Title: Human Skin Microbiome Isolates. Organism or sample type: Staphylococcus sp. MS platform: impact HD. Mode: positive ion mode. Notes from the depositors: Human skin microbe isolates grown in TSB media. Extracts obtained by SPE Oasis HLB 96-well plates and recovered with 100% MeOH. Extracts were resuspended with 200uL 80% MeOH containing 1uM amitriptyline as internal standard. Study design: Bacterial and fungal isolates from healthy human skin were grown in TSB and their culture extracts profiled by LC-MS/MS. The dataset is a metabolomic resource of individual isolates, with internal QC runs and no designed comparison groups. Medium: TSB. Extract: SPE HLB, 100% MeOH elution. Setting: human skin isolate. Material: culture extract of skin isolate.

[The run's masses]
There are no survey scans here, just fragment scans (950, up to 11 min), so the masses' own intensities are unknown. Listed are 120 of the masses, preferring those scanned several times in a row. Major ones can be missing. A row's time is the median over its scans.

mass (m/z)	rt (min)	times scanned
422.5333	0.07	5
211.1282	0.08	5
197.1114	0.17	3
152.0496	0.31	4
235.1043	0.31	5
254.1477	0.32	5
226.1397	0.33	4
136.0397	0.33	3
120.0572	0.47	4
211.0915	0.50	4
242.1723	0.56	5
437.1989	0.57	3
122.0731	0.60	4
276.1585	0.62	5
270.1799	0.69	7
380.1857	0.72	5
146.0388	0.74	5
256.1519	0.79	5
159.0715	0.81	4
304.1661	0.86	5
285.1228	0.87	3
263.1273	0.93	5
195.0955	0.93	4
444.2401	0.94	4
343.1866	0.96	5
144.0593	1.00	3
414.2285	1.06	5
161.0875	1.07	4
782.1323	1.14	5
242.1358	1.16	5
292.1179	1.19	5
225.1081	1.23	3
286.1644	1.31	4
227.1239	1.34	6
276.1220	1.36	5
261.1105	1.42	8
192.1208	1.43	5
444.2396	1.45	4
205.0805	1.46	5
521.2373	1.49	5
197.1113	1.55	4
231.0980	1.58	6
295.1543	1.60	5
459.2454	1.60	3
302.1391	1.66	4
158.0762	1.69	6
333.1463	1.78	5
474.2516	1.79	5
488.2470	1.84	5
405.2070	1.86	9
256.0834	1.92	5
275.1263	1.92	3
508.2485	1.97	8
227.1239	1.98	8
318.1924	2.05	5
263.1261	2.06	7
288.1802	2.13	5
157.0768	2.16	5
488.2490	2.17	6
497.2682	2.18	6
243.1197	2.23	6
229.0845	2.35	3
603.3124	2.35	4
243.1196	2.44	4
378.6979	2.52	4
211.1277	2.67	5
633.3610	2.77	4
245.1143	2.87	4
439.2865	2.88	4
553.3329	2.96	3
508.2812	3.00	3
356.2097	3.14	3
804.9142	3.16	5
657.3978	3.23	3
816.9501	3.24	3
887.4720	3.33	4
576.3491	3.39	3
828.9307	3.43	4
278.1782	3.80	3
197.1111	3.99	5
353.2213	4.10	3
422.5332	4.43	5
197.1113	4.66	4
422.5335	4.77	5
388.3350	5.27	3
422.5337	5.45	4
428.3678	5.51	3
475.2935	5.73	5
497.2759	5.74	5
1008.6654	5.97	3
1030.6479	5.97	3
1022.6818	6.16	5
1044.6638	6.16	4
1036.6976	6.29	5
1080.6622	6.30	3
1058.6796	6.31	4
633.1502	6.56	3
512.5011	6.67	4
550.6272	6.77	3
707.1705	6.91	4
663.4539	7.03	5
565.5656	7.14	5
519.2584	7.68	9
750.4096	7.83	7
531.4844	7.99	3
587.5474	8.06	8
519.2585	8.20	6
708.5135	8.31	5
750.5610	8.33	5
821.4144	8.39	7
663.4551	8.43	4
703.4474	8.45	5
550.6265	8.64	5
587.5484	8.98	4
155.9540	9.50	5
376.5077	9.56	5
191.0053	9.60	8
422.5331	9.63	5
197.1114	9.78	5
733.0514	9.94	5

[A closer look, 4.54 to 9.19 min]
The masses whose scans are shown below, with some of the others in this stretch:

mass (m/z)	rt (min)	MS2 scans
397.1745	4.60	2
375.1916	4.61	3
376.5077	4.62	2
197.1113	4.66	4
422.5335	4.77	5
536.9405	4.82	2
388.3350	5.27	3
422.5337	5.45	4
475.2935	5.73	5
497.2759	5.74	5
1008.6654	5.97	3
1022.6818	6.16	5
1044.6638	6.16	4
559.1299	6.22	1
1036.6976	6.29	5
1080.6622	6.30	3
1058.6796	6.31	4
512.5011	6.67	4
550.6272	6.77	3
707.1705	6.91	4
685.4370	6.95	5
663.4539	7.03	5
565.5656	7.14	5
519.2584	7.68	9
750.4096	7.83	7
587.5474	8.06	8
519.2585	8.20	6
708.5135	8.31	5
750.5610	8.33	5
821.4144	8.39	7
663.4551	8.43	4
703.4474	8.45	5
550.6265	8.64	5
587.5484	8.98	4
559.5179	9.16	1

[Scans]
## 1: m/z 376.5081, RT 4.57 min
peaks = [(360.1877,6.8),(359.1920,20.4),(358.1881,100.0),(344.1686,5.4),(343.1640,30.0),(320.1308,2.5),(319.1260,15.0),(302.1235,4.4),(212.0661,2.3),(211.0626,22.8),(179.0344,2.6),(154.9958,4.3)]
Reads as inorganic or metal-containing ion. A better scan would help confirm this.

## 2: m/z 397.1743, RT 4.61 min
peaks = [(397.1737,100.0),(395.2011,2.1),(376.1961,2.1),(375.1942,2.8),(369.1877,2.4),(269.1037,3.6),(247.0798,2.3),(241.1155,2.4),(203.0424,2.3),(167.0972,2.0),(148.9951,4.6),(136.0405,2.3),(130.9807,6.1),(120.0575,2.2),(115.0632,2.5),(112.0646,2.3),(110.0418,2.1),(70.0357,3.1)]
Best ion formula, uncertain: C20H26N2NaO5+. A better scan would help confirm this.

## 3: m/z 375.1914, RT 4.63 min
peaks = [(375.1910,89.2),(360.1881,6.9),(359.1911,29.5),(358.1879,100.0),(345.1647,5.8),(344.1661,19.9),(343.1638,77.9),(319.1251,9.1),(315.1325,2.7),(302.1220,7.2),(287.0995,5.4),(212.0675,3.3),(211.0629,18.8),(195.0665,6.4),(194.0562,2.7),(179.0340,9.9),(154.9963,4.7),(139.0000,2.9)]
Best ion formula, uncertain: C20H27N2O5+. Another ion of the same compound would help confirm this.

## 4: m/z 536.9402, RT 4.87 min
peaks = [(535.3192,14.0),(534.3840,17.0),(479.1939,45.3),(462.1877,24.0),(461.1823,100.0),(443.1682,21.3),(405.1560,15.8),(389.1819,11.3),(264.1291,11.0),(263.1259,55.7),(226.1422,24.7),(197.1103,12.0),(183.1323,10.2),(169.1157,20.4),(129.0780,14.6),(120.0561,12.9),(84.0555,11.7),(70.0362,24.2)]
Fragments with one fitting formula: 84.0555 C3H6N3+.

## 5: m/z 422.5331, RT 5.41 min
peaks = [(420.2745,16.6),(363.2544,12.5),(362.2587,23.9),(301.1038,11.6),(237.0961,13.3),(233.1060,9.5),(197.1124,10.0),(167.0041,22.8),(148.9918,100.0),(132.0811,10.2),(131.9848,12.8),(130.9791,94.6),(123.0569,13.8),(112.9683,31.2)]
Reads as inorganic or metal-containing ion. A better scan would help confirm this.

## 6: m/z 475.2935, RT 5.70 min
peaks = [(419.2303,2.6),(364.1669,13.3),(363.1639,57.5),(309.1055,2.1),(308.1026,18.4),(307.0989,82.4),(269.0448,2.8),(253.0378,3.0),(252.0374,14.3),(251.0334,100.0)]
Best ion formula, uncertain: C26H35N8O+. Another ion of the same compound would help confirm this. Some main peaks are unassigned, so the spectrum may be mixed.

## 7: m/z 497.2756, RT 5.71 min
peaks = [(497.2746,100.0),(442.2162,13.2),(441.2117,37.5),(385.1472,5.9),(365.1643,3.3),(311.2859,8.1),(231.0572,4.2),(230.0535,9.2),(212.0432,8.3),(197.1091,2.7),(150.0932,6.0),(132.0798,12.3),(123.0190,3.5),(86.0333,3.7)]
Best ion formula, uncertain: C26H34N8NaO+. A better scan would help confirm this.
Peak formulas, by exact mass:
- 132.0798 C9H10N+
- 441.2117 C22H26N8NaO+ (C4H8 lost)
- 497.2746 precursor

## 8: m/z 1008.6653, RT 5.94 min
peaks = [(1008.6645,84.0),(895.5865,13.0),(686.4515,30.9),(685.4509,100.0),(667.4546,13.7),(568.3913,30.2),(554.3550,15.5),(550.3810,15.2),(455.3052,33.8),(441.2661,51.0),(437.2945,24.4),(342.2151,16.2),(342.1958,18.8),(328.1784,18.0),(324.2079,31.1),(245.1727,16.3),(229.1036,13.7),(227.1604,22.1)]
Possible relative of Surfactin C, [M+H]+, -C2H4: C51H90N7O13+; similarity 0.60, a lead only.

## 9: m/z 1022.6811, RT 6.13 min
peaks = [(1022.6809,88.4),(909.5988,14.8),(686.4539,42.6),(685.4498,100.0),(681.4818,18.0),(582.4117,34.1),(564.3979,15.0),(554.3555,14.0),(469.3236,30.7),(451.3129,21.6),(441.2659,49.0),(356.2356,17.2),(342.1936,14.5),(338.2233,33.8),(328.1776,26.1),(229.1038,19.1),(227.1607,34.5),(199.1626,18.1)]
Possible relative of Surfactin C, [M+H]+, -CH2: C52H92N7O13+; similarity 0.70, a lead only.

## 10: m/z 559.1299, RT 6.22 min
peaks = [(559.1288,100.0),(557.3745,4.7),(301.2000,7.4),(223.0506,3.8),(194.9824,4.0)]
Best ion formula, uncertain: C26H25ClN6NaO3S+. A better scan would help confirm this.

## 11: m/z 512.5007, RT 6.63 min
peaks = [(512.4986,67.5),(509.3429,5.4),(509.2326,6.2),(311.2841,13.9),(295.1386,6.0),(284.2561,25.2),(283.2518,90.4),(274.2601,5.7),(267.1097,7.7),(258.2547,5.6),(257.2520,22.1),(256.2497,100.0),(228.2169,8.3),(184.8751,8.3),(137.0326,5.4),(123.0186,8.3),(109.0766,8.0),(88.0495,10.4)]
Fragments with one fitting formula: 123.0186 C5H3N2O2+, 109.0766 C6H9N2+.

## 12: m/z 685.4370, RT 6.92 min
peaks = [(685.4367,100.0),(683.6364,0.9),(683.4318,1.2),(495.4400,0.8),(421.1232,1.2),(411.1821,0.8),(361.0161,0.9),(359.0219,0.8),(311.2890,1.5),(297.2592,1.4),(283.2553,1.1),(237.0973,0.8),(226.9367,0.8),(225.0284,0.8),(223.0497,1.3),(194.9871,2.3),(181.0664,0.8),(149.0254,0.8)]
The ion is C42H63NaO4P+. Another ion of the same compound would help confirm this.

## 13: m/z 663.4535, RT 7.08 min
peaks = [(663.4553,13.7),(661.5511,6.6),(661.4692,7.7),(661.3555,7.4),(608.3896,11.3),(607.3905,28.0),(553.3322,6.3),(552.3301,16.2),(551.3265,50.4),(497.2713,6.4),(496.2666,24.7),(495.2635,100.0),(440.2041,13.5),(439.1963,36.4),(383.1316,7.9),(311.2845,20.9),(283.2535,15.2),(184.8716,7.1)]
[M+H]+ of C42H63O4P, probably Tris(2,4-di-tert-butylphenyl)phosphate, CC(C)(C)c1ccc(OP(=O)(Oc2ccc(C(C)(C)C)cc2C(C)(C)C)Oc2ccc(C(C)(C)C)cc2C(C)(C)C)c(C(C)(C)C)c1.

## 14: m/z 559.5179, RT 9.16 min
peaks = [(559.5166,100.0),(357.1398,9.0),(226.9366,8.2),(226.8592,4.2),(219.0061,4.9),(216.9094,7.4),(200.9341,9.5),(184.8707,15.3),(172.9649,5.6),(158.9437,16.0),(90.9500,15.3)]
Reads as inorganic or metal-containing ion.

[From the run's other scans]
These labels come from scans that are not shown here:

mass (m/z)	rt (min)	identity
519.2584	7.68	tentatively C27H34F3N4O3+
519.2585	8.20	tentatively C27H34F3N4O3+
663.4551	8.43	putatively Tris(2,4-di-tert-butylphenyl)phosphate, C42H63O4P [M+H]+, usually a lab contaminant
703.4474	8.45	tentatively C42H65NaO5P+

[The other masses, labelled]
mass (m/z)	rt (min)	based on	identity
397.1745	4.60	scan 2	tentatively C20H26N2NaO5+
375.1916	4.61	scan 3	tentatively C20H27N2O5+
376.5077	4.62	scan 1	probably an inorganic or metal-containing ion
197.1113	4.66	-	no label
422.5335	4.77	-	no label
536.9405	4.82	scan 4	no label
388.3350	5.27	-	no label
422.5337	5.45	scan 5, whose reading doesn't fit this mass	no label
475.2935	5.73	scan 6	tentatively C26H35N8O+ (the spectrum may be mixed)
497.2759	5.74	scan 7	tentatively C26H34N8NaO+
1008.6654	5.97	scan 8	no label
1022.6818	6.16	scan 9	no label
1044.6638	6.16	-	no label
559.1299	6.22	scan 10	tentatively C26H25ClN6NaO3S+
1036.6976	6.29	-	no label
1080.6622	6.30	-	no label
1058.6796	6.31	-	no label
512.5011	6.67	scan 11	no label
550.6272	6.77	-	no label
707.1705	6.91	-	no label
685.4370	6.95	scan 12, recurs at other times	probably C42H63NaO4P+ (perhaps background, or a peak's tail)
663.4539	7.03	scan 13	likely Tris(2,4-di-tert-butylphenyl)phosphate, C42H63O4P [M+H]+, usually a lab contaminant
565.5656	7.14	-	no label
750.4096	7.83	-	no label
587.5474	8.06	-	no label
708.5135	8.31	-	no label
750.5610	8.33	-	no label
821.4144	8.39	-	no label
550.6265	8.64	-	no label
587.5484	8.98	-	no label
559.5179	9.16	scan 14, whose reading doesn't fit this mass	no label